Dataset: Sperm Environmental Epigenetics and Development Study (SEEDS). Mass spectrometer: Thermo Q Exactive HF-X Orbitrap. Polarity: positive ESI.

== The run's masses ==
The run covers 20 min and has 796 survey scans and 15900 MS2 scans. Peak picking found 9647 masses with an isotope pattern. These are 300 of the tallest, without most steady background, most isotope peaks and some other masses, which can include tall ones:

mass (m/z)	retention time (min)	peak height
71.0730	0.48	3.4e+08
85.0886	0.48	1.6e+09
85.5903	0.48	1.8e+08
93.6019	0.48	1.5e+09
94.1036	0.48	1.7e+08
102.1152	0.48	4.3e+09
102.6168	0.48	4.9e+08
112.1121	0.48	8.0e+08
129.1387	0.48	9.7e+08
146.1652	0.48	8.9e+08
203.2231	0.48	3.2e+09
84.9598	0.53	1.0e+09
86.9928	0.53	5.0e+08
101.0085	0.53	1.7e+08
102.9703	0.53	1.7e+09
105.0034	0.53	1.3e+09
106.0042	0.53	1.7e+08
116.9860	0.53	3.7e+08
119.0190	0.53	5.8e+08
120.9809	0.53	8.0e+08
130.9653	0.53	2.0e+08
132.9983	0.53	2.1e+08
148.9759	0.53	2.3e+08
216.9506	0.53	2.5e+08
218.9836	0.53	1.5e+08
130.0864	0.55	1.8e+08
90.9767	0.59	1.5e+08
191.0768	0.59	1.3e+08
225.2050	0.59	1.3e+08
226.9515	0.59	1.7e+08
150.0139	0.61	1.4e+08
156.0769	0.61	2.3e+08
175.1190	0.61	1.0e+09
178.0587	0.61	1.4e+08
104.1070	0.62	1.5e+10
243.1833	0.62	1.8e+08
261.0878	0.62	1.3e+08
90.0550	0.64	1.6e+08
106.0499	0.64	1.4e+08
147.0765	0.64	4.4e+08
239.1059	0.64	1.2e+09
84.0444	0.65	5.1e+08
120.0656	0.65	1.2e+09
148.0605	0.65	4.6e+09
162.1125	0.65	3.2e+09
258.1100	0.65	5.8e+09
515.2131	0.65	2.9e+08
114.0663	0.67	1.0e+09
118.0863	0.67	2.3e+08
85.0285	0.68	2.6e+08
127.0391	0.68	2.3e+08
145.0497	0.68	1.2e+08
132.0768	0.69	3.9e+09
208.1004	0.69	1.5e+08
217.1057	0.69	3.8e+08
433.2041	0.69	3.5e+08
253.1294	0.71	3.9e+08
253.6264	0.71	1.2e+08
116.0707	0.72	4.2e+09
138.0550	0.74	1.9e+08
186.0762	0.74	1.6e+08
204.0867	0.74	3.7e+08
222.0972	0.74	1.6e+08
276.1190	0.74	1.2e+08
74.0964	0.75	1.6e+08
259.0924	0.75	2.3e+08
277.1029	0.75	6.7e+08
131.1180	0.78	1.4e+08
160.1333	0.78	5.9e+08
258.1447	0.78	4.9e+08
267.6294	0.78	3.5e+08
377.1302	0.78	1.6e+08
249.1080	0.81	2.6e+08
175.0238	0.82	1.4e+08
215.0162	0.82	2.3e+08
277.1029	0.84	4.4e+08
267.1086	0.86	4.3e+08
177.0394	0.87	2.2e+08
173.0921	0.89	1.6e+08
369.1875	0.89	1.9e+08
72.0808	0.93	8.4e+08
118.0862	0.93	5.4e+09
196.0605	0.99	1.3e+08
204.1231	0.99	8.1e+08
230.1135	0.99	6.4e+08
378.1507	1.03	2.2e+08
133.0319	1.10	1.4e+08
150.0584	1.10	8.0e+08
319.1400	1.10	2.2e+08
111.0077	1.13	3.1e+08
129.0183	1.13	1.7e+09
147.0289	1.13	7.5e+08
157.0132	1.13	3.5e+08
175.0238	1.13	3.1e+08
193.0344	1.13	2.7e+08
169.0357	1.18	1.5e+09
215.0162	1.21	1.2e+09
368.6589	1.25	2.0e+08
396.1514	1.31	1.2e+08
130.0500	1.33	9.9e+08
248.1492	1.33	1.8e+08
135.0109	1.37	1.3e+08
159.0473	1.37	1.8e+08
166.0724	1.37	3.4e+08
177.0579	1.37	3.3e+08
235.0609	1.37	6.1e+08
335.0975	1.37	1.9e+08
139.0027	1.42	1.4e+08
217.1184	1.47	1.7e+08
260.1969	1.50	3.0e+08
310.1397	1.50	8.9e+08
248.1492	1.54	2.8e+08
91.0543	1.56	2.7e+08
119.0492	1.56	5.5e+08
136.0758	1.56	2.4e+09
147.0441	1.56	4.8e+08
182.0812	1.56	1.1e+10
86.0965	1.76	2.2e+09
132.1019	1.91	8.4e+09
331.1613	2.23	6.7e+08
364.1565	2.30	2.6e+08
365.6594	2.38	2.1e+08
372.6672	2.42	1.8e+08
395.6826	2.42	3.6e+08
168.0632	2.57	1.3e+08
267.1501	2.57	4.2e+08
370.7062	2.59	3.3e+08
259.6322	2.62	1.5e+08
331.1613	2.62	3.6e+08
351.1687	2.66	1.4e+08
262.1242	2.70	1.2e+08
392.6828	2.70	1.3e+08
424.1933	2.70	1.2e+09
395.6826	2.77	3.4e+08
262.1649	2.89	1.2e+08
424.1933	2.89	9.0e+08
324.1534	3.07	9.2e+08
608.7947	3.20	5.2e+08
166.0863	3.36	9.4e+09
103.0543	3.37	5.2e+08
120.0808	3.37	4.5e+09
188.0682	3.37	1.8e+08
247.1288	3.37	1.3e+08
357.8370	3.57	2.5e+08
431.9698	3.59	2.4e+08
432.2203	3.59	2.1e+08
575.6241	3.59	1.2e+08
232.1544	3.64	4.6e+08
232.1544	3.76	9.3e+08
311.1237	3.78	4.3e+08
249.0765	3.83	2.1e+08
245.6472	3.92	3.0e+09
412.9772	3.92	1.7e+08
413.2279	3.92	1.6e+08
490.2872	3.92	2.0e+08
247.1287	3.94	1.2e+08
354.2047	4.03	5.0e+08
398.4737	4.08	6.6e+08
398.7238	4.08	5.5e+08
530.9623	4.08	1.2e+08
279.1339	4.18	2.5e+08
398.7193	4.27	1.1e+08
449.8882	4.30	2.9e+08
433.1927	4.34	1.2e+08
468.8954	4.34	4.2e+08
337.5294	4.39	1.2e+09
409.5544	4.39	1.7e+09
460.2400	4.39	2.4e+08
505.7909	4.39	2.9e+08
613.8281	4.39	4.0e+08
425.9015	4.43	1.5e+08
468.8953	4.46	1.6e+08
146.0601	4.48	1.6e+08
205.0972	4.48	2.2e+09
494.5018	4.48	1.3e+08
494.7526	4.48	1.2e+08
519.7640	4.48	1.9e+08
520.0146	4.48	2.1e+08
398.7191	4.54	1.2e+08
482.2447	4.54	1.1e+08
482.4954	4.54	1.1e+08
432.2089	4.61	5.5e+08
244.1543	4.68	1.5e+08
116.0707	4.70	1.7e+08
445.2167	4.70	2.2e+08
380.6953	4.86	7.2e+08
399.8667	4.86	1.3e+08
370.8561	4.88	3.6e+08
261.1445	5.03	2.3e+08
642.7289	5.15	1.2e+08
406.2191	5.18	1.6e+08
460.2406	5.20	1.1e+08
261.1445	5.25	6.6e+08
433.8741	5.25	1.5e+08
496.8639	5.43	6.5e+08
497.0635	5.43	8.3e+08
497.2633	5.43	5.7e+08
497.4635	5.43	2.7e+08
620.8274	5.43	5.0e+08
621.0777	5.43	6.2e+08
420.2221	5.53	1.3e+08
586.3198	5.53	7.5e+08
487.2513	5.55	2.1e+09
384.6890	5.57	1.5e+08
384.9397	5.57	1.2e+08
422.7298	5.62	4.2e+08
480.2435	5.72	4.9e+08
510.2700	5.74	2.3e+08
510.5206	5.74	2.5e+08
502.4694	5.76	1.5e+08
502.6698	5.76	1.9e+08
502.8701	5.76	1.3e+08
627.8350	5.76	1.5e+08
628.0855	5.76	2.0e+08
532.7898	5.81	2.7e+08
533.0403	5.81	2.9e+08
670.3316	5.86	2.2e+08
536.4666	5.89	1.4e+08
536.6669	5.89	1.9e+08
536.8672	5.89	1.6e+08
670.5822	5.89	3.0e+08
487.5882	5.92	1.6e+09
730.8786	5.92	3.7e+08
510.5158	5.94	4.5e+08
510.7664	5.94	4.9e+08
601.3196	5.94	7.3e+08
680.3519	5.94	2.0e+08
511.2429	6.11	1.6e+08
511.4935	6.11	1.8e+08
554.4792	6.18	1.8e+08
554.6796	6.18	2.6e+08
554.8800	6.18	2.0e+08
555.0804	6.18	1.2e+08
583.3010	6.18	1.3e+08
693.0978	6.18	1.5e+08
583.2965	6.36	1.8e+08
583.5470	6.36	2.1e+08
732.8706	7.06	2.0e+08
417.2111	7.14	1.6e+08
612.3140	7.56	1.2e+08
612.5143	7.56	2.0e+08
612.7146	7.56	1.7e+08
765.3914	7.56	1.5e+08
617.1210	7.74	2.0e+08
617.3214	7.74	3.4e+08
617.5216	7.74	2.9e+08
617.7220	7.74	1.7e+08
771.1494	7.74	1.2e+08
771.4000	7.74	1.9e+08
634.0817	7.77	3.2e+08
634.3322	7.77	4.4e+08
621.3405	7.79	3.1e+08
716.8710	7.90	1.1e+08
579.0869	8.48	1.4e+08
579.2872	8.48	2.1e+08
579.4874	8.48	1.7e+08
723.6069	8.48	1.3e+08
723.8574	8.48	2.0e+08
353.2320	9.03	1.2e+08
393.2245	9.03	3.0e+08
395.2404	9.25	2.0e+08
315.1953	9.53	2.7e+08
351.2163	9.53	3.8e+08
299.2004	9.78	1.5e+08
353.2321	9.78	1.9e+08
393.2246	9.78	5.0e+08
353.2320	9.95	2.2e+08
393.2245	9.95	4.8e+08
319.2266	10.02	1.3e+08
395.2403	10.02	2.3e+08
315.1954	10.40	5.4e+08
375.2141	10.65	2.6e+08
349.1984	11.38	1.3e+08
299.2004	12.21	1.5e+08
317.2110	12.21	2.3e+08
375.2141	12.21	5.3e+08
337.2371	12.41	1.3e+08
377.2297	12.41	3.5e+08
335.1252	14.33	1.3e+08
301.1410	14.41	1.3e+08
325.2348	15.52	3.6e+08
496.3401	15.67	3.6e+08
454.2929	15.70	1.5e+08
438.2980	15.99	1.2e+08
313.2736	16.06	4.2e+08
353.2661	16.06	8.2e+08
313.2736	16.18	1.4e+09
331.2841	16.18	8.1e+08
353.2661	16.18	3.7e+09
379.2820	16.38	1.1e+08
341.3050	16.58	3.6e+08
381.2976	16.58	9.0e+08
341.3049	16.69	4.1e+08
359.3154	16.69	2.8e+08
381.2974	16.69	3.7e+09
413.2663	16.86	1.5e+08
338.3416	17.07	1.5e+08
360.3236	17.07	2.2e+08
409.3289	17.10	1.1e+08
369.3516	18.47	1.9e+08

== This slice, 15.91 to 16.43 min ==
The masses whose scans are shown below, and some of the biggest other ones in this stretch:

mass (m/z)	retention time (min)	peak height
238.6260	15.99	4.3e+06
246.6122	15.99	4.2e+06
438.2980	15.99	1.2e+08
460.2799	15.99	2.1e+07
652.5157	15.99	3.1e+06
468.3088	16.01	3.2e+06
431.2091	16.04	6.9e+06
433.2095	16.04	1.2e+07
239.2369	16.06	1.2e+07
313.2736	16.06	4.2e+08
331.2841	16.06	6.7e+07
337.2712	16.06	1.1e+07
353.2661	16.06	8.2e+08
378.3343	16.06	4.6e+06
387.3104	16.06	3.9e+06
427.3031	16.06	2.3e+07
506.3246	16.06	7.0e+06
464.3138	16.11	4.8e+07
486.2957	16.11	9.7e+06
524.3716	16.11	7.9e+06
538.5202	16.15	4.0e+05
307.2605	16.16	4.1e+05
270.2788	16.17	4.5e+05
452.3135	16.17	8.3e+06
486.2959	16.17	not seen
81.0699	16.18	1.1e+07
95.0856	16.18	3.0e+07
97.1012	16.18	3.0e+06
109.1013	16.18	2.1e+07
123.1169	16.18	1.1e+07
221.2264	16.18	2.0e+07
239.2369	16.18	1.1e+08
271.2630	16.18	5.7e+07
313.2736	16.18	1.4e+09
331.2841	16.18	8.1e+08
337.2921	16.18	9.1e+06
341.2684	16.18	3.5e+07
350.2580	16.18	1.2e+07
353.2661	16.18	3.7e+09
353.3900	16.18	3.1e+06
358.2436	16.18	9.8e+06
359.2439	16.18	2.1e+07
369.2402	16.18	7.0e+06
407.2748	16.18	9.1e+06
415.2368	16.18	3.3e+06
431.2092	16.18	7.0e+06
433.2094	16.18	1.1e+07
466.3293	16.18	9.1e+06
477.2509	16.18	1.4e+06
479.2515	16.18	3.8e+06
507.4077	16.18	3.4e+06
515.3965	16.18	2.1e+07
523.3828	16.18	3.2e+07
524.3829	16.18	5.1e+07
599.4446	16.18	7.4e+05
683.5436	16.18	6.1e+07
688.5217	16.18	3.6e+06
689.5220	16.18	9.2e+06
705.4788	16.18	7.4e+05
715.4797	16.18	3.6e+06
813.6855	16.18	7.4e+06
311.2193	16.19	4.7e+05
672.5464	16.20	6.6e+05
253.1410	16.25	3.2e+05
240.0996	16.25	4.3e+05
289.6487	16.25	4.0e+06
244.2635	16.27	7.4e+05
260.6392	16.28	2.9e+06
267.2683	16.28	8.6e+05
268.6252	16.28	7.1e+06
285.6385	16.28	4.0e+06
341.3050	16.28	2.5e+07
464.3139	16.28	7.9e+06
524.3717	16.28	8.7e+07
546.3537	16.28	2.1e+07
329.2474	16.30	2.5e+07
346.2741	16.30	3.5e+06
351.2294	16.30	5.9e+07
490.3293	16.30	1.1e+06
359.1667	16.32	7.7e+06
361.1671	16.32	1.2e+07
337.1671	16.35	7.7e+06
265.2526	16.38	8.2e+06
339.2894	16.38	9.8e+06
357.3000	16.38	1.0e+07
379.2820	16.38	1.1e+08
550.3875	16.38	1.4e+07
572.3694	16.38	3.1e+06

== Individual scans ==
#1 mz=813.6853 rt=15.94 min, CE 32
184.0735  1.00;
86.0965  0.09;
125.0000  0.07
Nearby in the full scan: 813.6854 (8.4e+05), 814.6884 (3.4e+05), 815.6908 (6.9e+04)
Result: Fragments: 184.0735 C5H15NO4P+, 125.0000 C2H6O4P+, 86.0965 C5H12N+. [M+H]+ of SM 42:2;O2, C47H93N2O6P (rule-based lipid annotation).

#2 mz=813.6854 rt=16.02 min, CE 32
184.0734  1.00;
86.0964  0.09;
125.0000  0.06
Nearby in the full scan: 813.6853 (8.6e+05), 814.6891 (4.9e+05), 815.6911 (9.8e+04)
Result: Peaks explained: 184.0734 C5H15NO4P+, 125.0000 C2H6O4P+, 86.0964 C5H12N+. SM 42:2;O2, C47H93N2O6P, [M+H]+; sphingomyelin by its class-specific fragments.

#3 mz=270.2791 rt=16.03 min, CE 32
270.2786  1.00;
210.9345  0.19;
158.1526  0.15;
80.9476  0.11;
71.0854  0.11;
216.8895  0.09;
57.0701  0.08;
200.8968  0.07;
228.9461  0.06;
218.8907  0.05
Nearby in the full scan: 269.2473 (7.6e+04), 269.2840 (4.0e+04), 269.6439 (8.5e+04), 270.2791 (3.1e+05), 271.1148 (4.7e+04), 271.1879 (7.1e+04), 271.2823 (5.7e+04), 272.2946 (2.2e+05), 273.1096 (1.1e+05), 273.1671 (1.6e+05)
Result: Ion formula probably C17H36NO+.

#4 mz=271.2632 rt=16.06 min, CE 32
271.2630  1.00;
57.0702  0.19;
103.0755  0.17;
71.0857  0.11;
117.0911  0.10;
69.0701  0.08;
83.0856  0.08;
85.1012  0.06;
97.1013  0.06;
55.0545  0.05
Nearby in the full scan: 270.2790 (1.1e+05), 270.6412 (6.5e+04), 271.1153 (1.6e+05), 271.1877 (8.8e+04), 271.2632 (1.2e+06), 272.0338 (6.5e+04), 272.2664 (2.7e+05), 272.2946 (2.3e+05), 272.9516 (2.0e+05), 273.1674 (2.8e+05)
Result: Fragment formulas: 103.0755 C5H11O2+, 71.0857 C5H11+, 57.0702 C4H9+. Likely formula C17H34O2 ([M+H]+, ion C17H35O2+). (p = 0.99). Class: Fatty Acyls.
Ranked candidates for C17H34O2 [M+H]+:
- 0.38 Methyl hexadecanoate, CCCCCCCCCCCCCCCC(=O)OC
- 0.62 not listed

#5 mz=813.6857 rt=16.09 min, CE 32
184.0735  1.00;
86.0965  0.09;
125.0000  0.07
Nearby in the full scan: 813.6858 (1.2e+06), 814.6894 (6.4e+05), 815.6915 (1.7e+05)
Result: Assigned product ions: 184.0735 C5H15NO4P+, 86.0965 C5H12N+. SM 42:2;O2, C47H93N2O6P, [M+H]+; sphingomyelin by its class-specific fragments. Sum composition; the individual chains are not resolved.

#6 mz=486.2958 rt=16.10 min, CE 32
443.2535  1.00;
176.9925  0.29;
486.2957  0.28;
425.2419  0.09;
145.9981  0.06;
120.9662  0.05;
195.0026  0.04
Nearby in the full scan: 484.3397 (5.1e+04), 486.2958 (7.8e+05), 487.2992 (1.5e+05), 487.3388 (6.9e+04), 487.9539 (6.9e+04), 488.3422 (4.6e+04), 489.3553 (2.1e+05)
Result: Peaks explained: 443.2535 C21H41NaO6P+, 425.2419 C21H39NaO5P+, 195.0026 C3H9NaO6P+, 176.9925 C3H7NaO5P+, 145.9981 C2H6NNaO3P+. [M+Na]+ of LPE O-18:2, C23H46NO6P. (p = 0.90)

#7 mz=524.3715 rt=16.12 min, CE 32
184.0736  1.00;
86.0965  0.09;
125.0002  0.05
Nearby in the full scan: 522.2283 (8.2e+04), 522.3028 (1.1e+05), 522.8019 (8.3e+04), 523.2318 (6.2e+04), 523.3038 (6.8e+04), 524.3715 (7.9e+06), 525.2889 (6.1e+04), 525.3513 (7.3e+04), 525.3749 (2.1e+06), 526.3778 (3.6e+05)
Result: Peaks explained: 184.0736 C5H15NO4P+, 86.0965 C5H12N+. Composition C26H55NO7P+; not identified further. (p = 1.00) Class: Glycerophospholipids.

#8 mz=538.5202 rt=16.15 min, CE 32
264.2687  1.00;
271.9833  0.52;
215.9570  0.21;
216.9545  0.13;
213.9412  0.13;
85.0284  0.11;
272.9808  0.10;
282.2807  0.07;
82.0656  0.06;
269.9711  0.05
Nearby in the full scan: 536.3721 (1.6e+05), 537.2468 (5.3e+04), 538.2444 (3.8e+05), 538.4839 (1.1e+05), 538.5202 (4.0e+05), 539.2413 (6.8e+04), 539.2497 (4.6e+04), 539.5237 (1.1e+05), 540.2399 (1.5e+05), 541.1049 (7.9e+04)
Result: Assigned product ions: 264.2687 C18H34N+, 85.0284 C4H5O2+. A weak lead: Cer 34:1;O2, C34H67NO3, [M+H]+. (p = 0.56) The spectrum may be mixed.

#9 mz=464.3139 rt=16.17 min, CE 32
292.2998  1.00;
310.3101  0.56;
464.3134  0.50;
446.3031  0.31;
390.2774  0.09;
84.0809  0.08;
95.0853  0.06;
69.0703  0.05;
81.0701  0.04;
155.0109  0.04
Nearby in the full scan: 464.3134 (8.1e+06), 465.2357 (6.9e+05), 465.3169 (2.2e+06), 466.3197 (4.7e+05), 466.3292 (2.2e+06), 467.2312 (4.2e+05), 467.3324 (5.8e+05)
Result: Appears at about the same time as scan 6, and together they fit one molecule, C23H46NO6P, as [M+Na]+ there and [M+H]+ here. That would make the ion C23H47NO6P+.
Ranked candidates for C23H46NO6P [M+H]+:
- 0.13 CCCCCC=CCC=CCCCCCCCCNCCOP(=O)(O)OCC(O)CO (in silico)
- 0.87 not listed

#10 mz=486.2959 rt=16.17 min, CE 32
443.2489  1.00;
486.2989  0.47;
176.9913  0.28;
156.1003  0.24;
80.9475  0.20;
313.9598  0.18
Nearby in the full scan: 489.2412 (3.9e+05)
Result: Ion formula probably C23H46NNaO6P+.

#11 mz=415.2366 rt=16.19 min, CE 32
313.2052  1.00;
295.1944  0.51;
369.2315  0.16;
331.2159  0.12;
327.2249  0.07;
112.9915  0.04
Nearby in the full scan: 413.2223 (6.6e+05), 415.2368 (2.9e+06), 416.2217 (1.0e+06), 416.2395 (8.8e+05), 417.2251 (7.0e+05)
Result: Precursor loses CH2O2 to 369.2315. Ranked ion formulas (unconfirmed): C18H41O6P2+ 0.21.

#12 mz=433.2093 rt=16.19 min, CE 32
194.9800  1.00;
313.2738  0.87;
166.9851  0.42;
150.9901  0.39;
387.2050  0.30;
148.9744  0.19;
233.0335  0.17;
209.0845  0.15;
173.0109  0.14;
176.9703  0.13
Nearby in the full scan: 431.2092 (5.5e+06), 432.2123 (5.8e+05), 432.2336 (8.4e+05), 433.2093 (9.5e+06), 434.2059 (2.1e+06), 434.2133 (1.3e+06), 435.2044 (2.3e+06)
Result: Precursor loses CH2O2 to 387.2050.

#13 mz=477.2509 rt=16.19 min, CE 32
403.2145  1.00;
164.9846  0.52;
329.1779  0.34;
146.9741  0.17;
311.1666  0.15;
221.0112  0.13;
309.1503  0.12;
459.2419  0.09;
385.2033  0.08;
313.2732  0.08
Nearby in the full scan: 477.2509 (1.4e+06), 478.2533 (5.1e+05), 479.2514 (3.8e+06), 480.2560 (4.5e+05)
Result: Ranked ion formulas (unconfirmed): C25H38N2O5P+ 0.84. The first would be C25H37N2O5P as [M+H]+. If C25H38N2O5P+: fragment formulas: 459.2419 C25H36N2O4P+, 403.2145 C22H32N2O3P+, 221.0112 C9H6N2O3P+.

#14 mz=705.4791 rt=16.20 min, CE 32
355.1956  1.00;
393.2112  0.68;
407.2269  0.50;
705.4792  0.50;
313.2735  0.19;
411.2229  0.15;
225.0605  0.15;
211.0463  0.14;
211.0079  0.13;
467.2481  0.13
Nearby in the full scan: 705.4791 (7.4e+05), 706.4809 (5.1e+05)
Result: Ranked ion formulas (unconfirmed): C37H69O12+ 0.84. The first would be C37H68O12 as [M+H]+. If C37H69O12+: peaks explained: 407.2269 C19H35O9+, 393.2112 C18H33O9+, 355.1956 C15H31O9+, 313.2735 C19H37O3+.

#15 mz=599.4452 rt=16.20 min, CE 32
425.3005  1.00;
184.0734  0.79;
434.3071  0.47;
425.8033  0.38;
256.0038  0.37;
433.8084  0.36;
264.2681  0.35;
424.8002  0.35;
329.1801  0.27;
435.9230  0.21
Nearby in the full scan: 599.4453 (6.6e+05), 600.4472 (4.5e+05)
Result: Not annotated.

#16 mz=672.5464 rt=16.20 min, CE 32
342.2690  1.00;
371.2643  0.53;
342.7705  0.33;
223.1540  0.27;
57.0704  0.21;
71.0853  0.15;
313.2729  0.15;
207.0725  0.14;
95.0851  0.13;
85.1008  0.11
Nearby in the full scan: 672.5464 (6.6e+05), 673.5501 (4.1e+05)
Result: Small ions: 95.0851 C7H11+, 85.1008 C6H13+, 71.0853 C5H11+, 57.0704 C4H9+.

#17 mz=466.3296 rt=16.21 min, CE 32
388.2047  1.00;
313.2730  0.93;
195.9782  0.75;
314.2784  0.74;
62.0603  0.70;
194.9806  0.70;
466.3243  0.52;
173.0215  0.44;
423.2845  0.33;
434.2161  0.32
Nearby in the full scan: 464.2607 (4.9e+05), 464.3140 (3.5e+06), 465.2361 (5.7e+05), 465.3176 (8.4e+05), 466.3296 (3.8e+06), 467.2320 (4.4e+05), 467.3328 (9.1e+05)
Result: Small ions: 62.0603 C2H8NO+.

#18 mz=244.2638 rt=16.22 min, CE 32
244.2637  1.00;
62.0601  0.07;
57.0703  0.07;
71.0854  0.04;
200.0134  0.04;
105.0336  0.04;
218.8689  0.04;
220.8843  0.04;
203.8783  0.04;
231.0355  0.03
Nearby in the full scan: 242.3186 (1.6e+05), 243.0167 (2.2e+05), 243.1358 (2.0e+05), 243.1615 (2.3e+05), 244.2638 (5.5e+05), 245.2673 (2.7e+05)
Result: Small ions: 71.0854 C5H11+, 62.0601 C2H8NO+, 57.0703 C4H9+.

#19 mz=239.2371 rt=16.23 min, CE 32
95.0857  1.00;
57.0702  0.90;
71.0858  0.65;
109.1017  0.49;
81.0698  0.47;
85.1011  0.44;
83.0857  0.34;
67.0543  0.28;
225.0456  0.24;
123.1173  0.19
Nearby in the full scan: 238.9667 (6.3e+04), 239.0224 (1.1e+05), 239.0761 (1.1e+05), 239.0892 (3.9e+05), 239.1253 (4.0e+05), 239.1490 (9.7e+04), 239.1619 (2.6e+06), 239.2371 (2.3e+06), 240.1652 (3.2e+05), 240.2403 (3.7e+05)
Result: Assigned product ions: 95.0857 C7H11+, 71.0858 C5H11+, 57.0702 C4H9+. Composition C16H31O+; not identified further. (p = 1.00) Class: Fatty Acyls.

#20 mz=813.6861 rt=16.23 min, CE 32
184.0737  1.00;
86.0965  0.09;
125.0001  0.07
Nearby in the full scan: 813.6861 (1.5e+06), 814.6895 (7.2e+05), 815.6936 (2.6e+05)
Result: Assigned product ions: 184.0737 C5H15NO4P+, 125.0001 C2H6O4P+, 86.0965 C5H12N+. Fragments are those of a sphingomyelin. Mass fits SM 42:2;O2, C47H93N2O6P, as [M+H]+.

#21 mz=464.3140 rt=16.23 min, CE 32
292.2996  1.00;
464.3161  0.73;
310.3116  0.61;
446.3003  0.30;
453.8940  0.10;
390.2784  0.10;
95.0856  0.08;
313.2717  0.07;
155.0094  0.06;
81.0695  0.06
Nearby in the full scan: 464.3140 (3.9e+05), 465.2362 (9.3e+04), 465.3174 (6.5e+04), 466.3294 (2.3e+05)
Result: Fragments: 390.2784 C20H41NO4P+, 310.3116 C20H40NO+, 292.2996 C20H38N+. [M+H]+ of LPE O-18:2, C23H46NO6P. (p = 0.93)

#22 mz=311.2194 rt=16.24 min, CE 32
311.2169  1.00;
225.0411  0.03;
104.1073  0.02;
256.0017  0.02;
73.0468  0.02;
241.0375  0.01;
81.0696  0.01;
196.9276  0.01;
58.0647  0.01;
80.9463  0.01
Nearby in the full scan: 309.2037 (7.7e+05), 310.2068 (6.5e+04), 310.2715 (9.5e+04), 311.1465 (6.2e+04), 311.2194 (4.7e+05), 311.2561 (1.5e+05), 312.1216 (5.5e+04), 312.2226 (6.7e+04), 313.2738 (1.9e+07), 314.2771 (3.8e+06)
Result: Reads as siloxane background ion. This scan alone may not settle the call. (p = 0.93)

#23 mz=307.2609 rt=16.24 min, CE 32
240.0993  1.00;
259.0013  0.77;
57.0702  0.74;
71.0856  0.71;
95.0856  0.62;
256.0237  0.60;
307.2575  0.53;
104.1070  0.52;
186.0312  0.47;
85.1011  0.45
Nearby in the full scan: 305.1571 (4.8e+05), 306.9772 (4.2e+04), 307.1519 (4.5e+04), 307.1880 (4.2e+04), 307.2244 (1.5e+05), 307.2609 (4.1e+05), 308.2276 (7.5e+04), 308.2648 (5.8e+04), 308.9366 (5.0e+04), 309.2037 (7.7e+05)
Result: Small ions: 104.1070 C5H14NO+, 95.0856 C7H11+, 85.1011 C6H13+, 71.0856 C5H11+, 57.0702 C4H9+.

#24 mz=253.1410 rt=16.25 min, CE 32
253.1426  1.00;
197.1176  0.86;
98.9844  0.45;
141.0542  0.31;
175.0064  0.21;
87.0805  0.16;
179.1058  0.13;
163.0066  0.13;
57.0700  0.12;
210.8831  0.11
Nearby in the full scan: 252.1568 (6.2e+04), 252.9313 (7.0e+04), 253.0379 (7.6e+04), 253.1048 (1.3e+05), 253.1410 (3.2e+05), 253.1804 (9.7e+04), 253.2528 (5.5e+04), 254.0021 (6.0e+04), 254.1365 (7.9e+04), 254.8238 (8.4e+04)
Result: Assigned product ions: 197.1176 C11H17O3+, 141.0542 C7H9O3+, 87.0805 C5H11O+. Ion formula probably C12H22NaO4+. (p = 0.64) The spectrum may be mixed.
Ranked candidates for C12H22O4 [M+Na]+:
- 0.40 Dodecanedioic acid, O=C(O)CCCCCCCCCCC(=O)O
- 0.60 not listed

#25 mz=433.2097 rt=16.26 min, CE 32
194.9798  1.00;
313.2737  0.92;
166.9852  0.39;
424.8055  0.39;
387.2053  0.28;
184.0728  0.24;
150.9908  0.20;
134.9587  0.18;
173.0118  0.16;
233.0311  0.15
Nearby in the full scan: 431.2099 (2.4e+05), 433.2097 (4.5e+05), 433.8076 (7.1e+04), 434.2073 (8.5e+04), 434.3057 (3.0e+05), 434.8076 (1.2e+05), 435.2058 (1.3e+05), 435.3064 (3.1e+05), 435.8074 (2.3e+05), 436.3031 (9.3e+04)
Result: Precursor loses CH2O2 to 387.2053.

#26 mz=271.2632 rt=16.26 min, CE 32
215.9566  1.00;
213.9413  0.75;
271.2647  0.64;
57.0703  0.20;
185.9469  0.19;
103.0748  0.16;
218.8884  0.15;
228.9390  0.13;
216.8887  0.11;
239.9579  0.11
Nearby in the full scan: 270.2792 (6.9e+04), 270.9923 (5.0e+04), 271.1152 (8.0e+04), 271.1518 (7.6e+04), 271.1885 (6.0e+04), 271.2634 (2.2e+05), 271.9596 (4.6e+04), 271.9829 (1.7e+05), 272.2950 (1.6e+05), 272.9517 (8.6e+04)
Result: Composition C17H35O2+; not identified further. This scan alone may not settle the call. Much of the strong signal is not assigned to this ion. The spectrum may be mixed.

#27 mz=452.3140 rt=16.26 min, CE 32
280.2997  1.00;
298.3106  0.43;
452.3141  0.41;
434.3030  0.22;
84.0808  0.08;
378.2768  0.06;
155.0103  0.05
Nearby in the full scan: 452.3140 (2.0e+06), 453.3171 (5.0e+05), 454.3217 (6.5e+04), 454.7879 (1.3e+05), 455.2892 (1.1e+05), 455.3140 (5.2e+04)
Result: Peaks explained: 434.3030 C22H45NO5P+, 298.3106 C19H40NO+, 280.2997 C19H38N+, 84.0808 C5H10N+. [M+H]+ of LPE O-17:1, C22H46NO6P. (p = 0.97)

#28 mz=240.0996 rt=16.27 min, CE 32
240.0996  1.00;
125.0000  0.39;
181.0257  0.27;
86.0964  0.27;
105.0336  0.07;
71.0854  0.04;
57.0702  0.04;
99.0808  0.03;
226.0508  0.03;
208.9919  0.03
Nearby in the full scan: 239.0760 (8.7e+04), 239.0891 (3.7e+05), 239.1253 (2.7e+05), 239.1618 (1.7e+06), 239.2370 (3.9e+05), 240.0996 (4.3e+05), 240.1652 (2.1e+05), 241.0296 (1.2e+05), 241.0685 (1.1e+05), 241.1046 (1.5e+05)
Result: Precursor loses C3H9N to 181.0257. Small ions: 99.0808 C6H11O+, 86.0964 C5H12N+, 71.0854 C5H11+, 57.0702 C4H9+.

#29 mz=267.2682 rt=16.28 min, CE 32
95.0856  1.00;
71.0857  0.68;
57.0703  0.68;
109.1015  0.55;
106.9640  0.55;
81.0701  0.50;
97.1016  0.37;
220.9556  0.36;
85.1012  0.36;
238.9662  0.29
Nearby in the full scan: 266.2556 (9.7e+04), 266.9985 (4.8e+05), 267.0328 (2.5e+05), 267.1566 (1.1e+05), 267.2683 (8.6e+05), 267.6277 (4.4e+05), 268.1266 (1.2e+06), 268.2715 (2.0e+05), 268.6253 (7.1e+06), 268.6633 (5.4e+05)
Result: Assigned ions: 95.0856 C7H11+, 71.0857 C5H11+, 57.0703 C4H9+. Composition C18H35O+; not identified further. (p = 1.00) Class: Fatty Acyls.

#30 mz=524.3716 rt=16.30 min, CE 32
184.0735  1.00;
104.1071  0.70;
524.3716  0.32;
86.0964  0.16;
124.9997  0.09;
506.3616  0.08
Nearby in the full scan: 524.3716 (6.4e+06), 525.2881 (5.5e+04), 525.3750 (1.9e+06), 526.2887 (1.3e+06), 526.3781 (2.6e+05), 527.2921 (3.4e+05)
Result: Fragments: 184.0735 C5H15NO4P+, 104.1071 C5H14NO+. Level 3: LPC 18:0 | C26H54NO7P | [M+H]+. Branching and the place of the chain on the backbone are not determined.

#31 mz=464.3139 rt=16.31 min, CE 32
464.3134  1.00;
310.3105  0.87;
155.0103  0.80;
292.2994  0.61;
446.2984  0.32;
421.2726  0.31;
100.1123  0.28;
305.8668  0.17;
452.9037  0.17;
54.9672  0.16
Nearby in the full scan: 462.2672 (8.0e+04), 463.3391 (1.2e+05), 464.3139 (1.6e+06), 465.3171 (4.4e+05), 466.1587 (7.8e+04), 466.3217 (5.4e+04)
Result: Assigned product ions: 421.2726 C21H42O6P+, 310.3105 C20H40NO+, 292.2994 C20H38N+, 155.0103 C3H8O5P+. Composition C23H47NO6P+; not identified further. (p = 0.97) Class: Glycerophospholipids.

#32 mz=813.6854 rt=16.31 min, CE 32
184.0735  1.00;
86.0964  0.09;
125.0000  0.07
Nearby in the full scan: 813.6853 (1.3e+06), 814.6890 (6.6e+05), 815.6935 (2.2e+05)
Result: Fragments are those of a sphingomyelin. Mass fits SM 42:2;O2, C47H93N2O6P, as [M+H]+.

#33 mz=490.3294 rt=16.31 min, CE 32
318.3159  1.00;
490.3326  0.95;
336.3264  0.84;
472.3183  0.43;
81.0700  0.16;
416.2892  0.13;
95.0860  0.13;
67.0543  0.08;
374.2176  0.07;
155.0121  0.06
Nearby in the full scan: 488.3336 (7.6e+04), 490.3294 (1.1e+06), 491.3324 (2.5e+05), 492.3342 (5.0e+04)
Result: Fragments: 472.3183 C25H47NO5P+, 336.3264 C22H42NO+, 318.3159 C22H40N+, 81.0700 C6H9+. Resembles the [M+H]+ spectrum of LPE O-18:2 (m/z 464.3136); the precursor differs by +C2H2. So [M+H]+ of C25H48NO6P. Suggests C2H2 more (two carbons and a double bond). The link is tentative.

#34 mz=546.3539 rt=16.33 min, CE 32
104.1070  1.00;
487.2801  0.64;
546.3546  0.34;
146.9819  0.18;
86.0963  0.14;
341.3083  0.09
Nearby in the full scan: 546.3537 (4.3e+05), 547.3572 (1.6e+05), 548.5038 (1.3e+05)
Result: Elutes with scan 30, and together they fit one molecule, C26H54NO7P, as [M+H]+ there and [M+Na]+ here. Fragments: 487.2801 C23H45NaO7P+, 146.9819 C2H5NaO4P+, 104.1070 C5H14NO+, 86.0963 C5H12N+. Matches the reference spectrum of LPC 18:0: C26H54NO7P, ion [M+Na]+. Belongs to lysophosphatidylcholine.

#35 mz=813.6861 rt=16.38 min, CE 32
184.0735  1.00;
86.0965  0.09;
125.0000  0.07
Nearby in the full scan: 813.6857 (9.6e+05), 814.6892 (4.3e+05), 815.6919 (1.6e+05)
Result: Assigned ions: 184.0735 C5H15NO4P+, 125.0000 C2H6O4P+, 86.0965 C5H12N+. SM 42:2;O2, C47H93N2O6P, [M+H]+; sphingomyelin by its class-specific fragments.

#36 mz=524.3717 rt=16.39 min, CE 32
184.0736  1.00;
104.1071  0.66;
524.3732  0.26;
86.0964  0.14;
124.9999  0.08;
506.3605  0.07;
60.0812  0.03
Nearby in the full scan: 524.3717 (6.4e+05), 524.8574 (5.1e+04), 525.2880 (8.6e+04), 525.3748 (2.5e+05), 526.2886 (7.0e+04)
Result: Assigned ions: 184.0736 C5H15NO4P+, 104.1071 C5H14NO+, 86.0964 C5H12N+. lysophosphatidylcholine; LPC 18:0; C26H54NO7P; [M+H]+.

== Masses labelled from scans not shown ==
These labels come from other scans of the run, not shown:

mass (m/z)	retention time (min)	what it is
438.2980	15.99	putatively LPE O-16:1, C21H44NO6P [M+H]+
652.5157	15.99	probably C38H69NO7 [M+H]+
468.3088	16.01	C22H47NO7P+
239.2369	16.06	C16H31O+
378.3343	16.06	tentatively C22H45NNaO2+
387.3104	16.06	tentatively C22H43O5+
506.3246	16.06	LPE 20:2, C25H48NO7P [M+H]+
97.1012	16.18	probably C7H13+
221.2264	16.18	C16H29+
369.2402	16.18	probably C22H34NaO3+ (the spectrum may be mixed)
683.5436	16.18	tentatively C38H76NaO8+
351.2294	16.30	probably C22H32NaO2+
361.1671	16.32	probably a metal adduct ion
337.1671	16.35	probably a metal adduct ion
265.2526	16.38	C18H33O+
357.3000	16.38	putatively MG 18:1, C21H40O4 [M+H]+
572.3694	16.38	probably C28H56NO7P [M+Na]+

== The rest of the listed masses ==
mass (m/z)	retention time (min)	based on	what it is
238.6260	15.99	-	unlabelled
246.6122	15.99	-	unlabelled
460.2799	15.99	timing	probably [M+Na]+ of the molecule that gives 438.2980 (putatively LPE O-16:1)
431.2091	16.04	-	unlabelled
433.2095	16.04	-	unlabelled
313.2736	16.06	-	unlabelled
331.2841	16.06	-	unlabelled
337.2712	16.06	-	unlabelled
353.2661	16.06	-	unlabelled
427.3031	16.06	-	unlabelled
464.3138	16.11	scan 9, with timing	probably [M+H]+ of the molecule that gives 486.2957 (LPE O-18:2)
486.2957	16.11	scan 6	LPE O-18:2, C23H46NO6P [M+Na]+
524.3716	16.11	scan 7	C26H55NO7P+
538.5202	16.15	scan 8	tentatively Cer 34:1;O2, C34H67NO3 [M+H]+ (the spectrum may be mixed)
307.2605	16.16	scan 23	unlabelled
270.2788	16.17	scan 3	tentatively C17H36NO+
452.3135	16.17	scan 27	LPE O-17:1, C22H46NO6P [M+H]+
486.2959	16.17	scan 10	tentatively C23H46NNaO6P+ (not in the survey scan, so doubtful)
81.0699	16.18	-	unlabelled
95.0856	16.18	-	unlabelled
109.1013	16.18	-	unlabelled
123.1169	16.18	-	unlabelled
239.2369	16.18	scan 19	C16H31O+
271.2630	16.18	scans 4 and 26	probably C17H34O2 [M+H]+
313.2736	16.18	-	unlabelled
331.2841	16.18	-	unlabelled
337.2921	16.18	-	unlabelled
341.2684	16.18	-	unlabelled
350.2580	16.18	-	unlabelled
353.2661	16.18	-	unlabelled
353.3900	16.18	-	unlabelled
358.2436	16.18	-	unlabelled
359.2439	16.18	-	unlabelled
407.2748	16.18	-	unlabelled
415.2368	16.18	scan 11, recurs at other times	unlabelled (perhaps background, or a peak's tail)
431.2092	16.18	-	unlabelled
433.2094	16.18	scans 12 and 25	unlabelled
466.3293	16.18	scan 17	unlabelled
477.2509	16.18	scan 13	unlabelled
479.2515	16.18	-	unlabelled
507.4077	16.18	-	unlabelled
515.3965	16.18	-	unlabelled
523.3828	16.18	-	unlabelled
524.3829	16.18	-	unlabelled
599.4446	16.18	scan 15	unlabelled
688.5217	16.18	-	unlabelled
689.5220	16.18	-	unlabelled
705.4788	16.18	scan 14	unlabelled
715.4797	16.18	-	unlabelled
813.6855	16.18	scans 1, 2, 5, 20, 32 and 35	SM 42:2;O2, C47H93N2O6P [M+H]+
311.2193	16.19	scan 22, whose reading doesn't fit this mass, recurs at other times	unlabelled (perhaps background, or a peak's tail)
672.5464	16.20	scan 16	unlabelled
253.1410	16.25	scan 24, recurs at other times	tentatively C12H22NaO4+ (the spectrum may be mixed) (perhaps background, or a peak's tail)
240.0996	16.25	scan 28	unlabelled
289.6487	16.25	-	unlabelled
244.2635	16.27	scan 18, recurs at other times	unlabelled (perhaps background, or a peak's tail)
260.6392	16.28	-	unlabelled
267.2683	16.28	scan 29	C18H35O+
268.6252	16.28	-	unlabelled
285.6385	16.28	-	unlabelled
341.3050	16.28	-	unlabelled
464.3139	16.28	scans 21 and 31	LPE O-18:2, C23H46NO6P [M+H]+
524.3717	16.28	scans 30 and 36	LPC 18:0, C26H54NO7P [M+H]+
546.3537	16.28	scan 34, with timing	probably [M+Na]+ of the molecule that gives 524.3717 (LPC 18:0)
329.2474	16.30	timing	probably [M+H]+ of the molecule that gives 351.2294 (C22H32O2)
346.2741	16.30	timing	probably [M+NH4]+ of the molecule that gives 351.2294 (C22H32O2)
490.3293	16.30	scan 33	probably C25H48NO6P [M+H]+
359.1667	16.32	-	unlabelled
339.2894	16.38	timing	probably [M+H-H2O]+ of the molecule that gives 357.3000 (putatively MG 18:1)
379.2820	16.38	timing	probably [M+Na]+ of the molecule that gives 357.3000 (putatively MG 18:1)
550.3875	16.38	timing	probably [M+H]+ of the molecule that gives 572.3694 (C28H56NO7P)

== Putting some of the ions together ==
- At 15.99 min, 2 masses probably come from one molecule, putatively LPE O-16:1 (C21H44NO6P): 438.2980 [M+H]+ and 460.2799 [M+Na]+.
- At 16.11 min, 2 masses probably come from one molecule, LPE O-18:2 (C23H46NO6P): 486.2957 [M+Na]+ and 464.3138 [M+H]+.
- At 16.28 min, 2 masses probably come from one molecule, LPC 18:0 (C26H54NO7P): 524.3717 [M+H]+ and 546.3537 [M+Na]+.
- At 16.30 min, 3 masses probably come from one molecule, C22H32O2: 351.2294 [M+Na]+, 329.2474 [M+H]+ and 346.2741 [M+NH4]+.
- At 16.38 min, 3 masses probably come from one molecule, putatively MG 18:1 (C21H40O4): 357.3000 [M+H]+, 379.2820 [M+Na]+ and 339.2894 [M+H-H2O]+.
- At 16.38 min, 2 masses probably come from one molecule, C28H56NO7P: 572.3694 [M+Na]+ and 550.3875 [M+H]+.